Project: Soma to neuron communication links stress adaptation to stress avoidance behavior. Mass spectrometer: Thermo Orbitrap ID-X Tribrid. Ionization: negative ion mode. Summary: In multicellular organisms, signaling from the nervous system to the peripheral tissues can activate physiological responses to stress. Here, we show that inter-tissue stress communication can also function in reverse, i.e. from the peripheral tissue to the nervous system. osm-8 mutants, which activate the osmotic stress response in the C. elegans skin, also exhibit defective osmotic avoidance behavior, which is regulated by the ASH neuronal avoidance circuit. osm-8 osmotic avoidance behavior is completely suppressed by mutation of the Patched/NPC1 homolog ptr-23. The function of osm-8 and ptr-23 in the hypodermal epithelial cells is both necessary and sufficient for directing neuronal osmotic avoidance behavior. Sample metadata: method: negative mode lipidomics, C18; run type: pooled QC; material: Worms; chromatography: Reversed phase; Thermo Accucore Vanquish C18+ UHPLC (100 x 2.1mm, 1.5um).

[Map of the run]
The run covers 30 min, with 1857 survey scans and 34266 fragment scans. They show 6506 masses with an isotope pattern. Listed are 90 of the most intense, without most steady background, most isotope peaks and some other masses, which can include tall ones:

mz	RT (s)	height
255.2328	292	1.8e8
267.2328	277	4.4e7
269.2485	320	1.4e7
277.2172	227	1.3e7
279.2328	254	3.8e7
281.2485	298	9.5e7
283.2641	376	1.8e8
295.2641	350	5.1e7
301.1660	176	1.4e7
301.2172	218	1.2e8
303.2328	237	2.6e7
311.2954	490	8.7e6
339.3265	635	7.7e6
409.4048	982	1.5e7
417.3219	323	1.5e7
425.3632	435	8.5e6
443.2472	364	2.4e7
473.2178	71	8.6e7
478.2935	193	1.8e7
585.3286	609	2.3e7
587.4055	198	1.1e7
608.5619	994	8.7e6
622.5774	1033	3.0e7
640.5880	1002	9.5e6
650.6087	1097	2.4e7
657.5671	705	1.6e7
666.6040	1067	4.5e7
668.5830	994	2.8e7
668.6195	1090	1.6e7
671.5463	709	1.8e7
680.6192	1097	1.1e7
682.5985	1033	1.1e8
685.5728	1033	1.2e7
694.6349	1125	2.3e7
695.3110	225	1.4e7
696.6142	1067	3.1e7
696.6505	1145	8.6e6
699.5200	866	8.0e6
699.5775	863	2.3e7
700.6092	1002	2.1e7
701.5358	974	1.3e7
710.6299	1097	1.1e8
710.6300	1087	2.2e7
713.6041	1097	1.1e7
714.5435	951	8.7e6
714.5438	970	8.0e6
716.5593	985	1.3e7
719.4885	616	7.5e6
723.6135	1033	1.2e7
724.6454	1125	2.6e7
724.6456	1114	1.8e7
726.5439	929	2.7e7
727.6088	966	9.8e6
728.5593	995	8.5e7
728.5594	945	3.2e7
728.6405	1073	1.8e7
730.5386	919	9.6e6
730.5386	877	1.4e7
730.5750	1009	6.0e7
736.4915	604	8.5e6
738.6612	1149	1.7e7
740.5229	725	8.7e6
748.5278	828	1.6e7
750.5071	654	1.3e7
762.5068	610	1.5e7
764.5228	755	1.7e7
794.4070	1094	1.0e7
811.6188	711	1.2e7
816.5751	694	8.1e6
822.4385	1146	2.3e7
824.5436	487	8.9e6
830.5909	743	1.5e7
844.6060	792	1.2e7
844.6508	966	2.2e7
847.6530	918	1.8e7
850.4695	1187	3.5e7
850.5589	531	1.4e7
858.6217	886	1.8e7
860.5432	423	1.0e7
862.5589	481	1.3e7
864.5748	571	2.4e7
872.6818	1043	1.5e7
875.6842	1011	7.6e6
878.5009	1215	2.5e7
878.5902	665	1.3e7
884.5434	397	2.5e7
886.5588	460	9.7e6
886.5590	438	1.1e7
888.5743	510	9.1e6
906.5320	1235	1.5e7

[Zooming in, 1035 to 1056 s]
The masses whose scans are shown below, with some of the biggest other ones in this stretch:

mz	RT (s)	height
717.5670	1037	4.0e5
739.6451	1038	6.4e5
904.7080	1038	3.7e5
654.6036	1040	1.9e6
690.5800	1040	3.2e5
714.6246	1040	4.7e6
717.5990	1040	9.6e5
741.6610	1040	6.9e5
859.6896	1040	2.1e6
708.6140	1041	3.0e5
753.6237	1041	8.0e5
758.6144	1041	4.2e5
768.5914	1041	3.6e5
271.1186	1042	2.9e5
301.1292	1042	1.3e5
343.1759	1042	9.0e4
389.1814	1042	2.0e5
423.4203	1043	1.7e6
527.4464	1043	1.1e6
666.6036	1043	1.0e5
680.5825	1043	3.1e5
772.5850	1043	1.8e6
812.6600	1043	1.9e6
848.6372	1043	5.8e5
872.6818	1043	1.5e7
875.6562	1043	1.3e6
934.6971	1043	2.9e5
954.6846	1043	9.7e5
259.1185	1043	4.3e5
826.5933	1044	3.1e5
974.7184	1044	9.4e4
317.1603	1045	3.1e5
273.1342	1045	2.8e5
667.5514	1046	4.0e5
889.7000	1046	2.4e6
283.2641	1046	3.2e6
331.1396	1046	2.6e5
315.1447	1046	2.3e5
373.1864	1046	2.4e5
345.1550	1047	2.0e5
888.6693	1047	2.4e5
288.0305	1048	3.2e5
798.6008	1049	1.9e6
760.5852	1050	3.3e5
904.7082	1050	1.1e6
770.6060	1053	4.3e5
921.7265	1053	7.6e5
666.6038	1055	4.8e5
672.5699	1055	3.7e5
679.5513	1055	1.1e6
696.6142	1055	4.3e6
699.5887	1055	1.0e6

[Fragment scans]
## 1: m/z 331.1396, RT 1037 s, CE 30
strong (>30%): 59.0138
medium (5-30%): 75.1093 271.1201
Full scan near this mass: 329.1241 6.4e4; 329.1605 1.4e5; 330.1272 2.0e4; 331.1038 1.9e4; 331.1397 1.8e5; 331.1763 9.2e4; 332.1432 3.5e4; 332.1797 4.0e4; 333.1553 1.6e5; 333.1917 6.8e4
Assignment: Composition C15H23O8-; not identified further.
Peak formulas, by exact mass: m/z 59.0138 C2H3O2-

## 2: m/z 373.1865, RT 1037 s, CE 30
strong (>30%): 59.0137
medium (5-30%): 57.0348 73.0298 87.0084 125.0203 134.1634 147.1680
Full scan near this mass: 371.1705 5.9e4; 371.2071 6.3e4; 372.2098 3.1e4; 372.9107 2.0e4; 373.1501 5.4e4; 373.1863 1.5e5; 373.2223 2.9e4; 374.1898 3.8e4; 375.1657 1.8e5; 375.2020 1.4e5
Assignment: Composition C18H29O8-; not identified further.
Peak formulas, by exact mass: m/z 57.0348 C3H5O-; m/z 59.0137 C2H3O2-; m/z 73.0298 C3H5O2-; m/z 87.0084 C3H3O3-

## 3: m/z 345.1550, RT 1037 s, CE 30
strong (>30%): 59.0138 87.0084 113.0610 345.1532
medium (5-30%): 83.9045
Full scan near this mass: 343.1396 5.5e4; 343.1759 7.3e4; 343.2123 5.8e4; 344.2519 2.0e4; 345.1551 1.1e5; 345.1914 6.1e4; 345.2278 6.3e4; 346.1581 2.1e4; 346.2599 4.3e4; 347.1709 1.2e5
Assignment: Composition C16H25O8-; not identified further.
Peak formulas, by exact mass: m/z 59.0138 C2H3O2-; m/z 87.0084 C3H3O3-; m/z 113.0610 C6H9O2-; m/z 345.1532 C16H25O8- (precursor)

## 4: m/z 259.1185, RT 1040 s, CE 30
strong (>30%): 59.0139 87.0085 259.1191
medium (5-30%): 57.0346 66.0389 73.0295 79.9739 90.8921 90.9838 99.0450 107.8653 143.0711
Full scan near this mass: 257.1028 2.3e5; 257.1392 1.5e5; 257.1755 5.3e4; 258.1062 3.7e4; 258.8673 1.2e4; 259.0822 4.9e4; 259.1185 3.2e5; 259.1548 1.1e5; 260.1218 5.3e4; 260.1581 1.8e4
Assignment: Composition C12H19O6-; not identified further.
Peak formulas, by exact mass: m/z 57.0346 C3H5O-; m/z 59.0139 C2H3O2-; m/z 73.0295 C3H5O2-; m/z 87.0085 C3H3O3-; m/z 99.0450 C5H7O2-; m/z 143.0711 C7H11O3-; m/z 259.1191 C12H19O6- (precursor)

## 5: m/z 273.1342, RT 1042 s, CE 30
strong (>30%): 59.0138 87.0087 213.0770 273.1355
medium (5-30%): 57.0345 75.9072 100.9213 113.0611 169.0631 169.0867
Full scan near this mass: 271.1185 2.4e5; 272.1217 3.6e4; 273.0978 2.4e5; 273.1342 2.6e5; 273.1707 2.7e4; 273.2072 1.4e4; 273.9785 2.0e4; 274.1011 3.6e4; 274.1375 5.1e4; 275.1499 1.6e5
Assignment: Composition C13H21O6-; not identified further.
Peak formulas, by exact mass: m/z 57.0345 C3H5O-; m/z 59.0138 C2H3O2-; m/z 87.0087 C3H3O3-; m/z 113.0611 C6H9O2-; m/z 169.0867 C9H13O3-; m/z 213.0770 C10H13O5- (loss of C3H8O); m/z 273.1355 C13H21O6- (precursor)

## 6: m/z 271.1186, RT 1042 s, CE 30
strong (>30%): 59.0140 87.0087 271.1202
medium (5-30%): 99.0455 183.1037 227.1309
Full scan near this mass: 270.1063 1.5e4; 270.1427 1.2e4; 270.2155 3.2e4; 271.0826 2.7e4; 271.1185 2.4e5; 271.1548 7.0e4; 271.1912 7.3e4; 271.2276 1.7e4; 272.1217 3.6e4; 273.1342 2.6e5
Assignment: Composition C13H19O6-; not identified further.
Peak formulas, by exact mass: m/z 59.0140 C2H3O2-; m/z 87.0087 C3H3O3-; m/z 99.0455 C5H7O2-; m/z 271.1202 C13H19O6- (precursor)

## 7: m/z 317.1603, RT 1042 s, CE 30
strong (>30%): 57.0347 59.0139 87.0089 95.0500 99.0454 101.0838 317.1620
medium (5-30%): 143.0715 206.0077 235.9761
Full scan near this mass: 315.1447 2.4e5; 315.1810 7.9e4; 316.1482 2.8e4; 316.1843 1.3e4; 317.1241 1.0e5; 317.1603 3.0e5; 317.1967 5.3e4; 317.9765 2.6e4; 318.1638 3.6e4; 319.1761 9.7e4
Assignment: Tentative composition C15H25O7-.
Peak formulas, by exact mass: m/z 57.0347 C3H5O-; m/z 59.0139 C2H3O2-; m/z 87.0089 C3H3O3-; m/z 95.0500 C6H7O-; m/z 99.0454 C5H7O2-; m/z 143.0715 C7H11O3-; m/z 317.1620 C15H25O7- (precursor)

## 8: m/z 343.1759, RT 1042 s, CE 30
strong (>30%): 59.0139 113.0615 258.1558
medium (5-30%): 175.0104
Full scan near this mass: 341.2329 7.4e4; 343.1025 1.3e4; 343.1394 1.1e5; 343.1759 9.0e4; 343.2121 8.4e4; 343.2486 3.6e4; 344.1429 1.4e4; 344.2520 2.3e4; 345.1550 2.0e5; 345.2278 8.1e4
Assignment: Composition C17H27O7-; not identified further.
Peak formulas, by exact mass: m/z 59.0139 C2H3O2-; m/z 113.0615 C6H9O2-

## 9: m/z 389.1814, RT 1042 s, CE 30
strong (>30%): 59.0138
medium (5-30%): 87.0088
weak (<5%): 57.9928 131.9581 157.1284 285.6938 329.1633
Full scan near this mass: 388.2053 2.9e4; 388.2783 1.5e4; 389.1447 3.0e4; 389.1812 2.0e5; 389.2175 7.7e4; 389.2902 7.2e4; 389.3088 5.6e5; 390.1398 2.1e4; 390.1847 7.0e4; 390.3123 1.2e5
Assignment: Composition C18H29O9-; not identified further.
Peak formulas, by exact mass: m/z 59.0138 C2H3O2-; m/z 87.0088 C3H3O3-

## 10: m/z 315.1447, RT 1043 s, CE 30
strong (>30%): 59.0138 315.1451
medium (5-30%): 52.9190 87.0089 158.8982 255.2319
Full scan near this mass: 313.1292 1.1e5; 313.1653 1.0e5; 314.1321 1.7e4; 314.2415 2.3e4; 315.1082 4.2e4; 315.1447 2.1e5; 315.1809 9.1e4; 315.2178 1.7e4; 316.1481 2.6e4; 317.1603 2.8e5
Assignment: Composition C15H23O7-; not identified further. This scan alone may not settle the call.
Peak formulas, by exact mass: m/z 59.0138 C2H3O2-; m/z 87.0089 C3H3O3-; m/z 315.1451 C15H23O7- (precursor)

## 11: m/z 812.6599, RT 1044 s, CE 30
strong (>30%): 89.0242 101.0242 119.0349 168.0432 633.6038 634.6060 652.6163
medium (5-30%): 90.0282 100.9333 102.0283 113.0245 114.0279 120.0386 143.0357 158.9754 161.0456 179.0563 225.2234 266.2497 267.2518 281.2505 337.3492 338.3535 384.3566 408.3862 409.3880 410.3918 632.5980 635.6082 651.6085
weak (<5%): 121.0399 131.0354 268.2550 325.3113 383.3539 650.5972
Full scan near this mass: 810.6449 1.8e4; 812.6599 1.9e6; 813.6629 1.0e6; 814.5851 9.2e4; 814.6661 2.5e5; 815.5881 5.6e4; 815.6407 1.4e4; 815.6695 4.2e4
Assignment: Likely the lipid HexCer 41:1;O3 (C47H91NO9, [M-H]-).
Peak formulas, by exact mass: m/z 89.0242 C3H5O3-; m/z 101.0242 C4H5O3-; m/z 113.0245 C5H5O3-; m/z 119.0349 C4H7O4-; m/z 143.0357 C6H7O4-; m/z 161.0456 C6H9O5-; m/z 168.0432 C8H8O4-•; m/z 179.0563 C6H11O6-; m/z 266.2497 C17H32NO-; m/z 383.3539 C24H47O3-; m/z 632.5980 C41H78NO3-; m/z 634.6060 C45H78O-•; m/z 651.6085 C45H79O2-; m/z 652.6163 C45H80O2-•

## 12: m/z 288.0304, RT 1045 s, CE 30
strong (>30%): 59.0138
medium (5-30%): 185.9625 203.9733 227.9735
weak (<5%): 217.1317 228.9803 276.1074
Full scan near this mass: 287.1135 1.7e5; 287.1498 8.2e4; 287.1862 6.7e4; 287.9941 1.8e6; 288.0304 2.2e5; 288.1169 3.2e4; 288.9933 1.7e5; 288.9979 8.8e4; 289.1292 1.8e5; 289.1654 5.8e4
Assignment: Tentative formulas, best first: C11H12Cl2N3O2-, score 0.14. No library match. The spectrum may be mixed.

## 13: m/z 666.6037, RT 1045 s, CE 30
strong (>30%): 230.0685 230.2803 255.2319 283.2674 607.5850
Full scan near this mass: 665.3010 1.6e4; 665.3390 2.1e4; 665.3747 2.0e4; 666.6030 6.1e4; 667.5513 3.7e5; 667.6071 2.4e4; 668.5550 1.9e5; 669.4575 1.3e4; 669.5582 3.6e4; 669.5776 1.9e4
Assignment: Composition C41H80NO5-; not identified further. This scan alone may not settle the call. Some main peaks are unassigned, so the spectrum may be mixed.

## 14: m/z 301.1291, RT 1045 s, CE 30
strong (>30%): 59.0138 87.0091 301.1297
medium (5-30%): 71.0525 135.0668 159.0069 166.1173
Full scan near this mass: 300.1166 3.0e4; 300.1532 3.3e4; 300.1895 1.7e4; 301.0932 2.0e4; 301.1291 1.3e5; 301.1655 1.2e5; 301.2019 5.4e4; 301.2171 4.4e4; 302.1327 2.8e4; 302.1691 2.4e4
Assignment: Composition C14H21O7-; not identified further. This scan alone may not settle the call. The spectrum may be mixed.
Peak formulas, by exact mass: m/z 59.0138 C2H3O2-; m/z 87.0091 C3H3O3-; m/z 135.0668 C5H11O4-; m/z 301.1297 C14H21O7- (precursor)

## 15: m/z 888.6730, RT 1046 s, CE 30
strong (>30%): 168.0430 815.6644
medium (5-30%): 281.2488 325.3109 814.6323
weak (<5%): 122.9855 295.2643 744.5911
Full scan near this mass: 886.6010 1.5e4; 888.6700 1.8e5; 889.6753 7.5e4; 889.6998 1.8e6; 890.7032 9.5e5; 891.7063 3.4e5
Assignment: Tentative composition C49H95NO10P-.

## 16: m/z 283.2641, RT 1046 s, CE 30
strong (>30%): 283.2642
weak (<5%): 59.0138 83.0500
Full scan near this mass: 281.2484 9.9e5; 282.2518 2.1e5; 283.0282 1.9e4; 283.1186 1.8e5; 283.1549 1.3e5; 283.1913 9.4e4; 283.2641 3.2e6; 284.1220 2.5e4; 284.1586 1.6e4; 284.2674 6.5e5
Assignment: Composition C18H35O2-; not identified further. This scan alone may not settle the call.
Peak formulas, by exact mass: m/z 59.0138 C2H3O2-; m/z 83.0500 C5H7O-; m/z 283.2642 C18H35O2- (precursor)
Candidates for C18H36O2 [M-H]-, with the chance of each: 2,4,6-trimethyl-2-(2-methylpentyl)nonanoic acid, CCCC(C)CC(C)CC(C)(CC(C)CCC)C(=O)O: 6%; 7-methyl-2-(3-methylhexyl)decanoic acid, CCCC(C)CCCCC(CCC(C)CCC)C(=O)O: 5%; not listed: 89%

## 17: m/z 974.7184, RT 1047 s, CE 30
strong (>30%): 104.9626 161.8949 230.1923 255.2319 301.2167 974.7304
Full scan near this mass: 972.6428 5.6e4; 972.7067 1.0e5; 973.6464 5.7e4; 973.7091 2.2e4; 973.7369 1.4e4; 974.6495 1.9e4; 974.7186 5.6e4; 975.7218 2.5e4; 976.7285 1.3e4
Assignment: Tentative composition C57H101NO9P-. This scan alone may not settle the call.
Peak formulas, by exact mass: m/z 230.1923 C16H24N-; m/z 255.2319 C16H31O2-; m/z 301.2167 C20H29O2-; m/z 974.7304 C57H101NO9P- (precursor)
Candidates for C57H102NO9P [M-H]-, with the chance of each: CCC=CCC=CCC=CCC=CCC=CCCCC(=O)OCC(COP(=O)(O)OCCNC(=O)CCCCCCC)OC(=O)CCCCCCCCCCCCCCCCCCCCCCC: 10%; CCC=CCC=CCC=CCC=CCC=CCCCC(=O)OCC(COP(=O)(O)OCCNC(=O)CCCCC)OC(=O)CCCCCCCCCCCCCCCCCCCCCCCCC: 4%; CCC=CCC=CCC=CCC=CCC=CCCCC(=O)OCC(COP(=O)(O)OCCNC(=O)CCCCCCCCC)OC(=O)CCCCCCCCCCCCCCCCCCCCC: 4%; not listed: 82%

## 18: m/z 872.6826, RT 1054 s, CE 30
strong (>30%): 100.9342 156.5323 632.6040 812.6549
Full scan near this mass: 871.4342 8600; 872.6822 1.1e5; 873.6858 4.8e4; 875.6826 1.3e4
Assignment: Tentative composition C49H94NO11-.

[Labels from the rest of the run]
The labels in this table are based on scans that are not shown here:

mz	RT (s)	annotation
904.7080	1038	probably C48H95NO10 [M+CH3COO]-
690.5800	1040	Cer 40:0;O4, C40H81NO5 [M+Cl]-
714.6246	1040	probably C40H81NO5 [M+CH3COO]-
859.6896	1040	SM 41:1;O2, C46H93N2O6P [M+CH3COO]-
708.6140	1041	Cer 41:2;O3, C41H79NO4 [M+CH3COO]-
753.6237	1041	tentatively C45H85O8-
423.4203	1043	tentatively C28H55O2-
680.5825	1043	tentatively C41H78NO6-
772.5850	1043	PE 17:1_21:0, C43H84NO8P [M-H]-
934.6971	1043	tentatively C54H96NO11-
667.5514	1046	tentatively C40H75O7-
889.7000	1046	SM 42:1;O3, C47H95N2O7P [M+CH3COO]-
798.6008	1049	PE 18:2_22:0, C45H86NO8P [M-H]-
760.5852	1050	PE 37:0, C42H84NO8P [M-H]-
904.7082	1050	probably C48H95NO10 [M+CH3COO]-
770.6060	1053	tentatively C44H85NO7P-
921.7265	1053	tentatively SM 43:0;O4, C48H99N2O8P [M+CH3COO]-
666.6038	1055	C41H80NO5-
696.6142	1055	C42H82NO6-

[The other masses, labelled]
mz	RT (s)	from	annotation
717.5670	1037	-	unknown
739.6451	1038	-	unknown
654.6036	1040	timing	probably [M-H]- of the molecule that gives 690.5800 (Cer 40:0;O4)
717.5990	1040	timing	probably [M+NO3]- of the molecule that gives 690.5800 (Cer 40:0;O4)
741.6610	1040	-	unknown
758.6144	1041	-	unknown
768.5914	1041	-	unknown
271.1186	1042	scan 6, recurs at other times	C13H19O6- (perhaps background, or a peak's tail)
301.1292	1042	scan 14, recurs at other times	probably C14H21O7- (the spectrum may be mixed) (perhaps background, or a peak's tail)
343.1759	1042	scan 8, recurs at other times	C17H27O7- (perhaps background, or a peak's tail)
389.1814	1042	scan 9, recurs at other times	C18H29O9- (perhaps background, or a peak's tail)
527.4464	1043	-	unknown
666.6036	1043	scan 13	probably C41H80NO5- (the spectrum may be mixed)
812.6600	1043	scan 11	likely HexCer 41:1;O3, C47H91NO9 [M-H]-
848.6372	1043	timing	probably [M+Cl]- of the molecule that gives 812.6600 (likely HexCer 41:1;O3)
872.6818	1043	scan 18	tentatively C49H94NO11-
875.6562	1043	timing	probably [M+NO3]- of the molecule that gives 812.6600 (likely HexCer 41:1;O3)
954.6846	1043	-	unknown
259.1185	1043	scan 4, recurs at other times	C12H19O6- (perhaps background, or a peak's tail)
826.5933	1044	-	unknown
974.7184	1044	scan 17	tentatively C57H101NO9P-
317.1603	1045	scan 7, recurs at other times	tentatively C15H25O7- (perhaps background, or a peak's tail)
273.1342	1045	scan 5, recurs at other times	C13H21O6- (perhaps background, or a peak's tail)
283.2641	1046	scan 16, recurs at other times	probably C18H35O2- (perhaps background, or a peak's tail)
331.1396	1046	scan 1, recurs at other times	C15H23O8- (perhaps background, or a peak's tail)
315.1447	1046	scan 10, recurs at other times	probably C15H23O7- (perhaps background, or a peak's tail)
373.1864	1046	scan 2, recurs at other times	C18H29O8- (perhaps background, or a peak's tail)
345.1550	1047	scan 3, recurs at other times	C16H25O8- (perhaps background, or a peak's tail)
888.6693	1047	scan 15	tentatively C49H95NO10P-
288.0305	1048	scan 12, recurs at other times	unknown (perhaps background, or a peak's tail)
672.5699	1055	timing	probably [M+Cl]- of the molecule that gives 696.6142 (C40H79NO4)
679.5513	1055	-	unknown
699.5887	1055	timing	probably [M+NO3]- of the molecule that gives 696.6142 (C40H79NO4)

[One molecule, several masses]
- At 1040 s, 3 masses probably come from one molecule, Cer 40:0;O4 (C40H81NO5): 690.5800 [M+Cl]-, 654.6036 [M-H]- and 717.5990 [M+NO3]-.
- At 1043 s, 3 masses probably come from one molecule, likely HexCer 41:1;O3 (C47H91NO9): 812.6600 [M-H]-, 848.6372 [M+Cl]- and 875.6562 [M+NO3]-.
- At 1055 s, 3 masses probably come from one molecule, C40H79NO4: 696.6142 [M+CH3COO]-, 672.5699 [M+Cl]- and 699.5887 [M+NO3]-.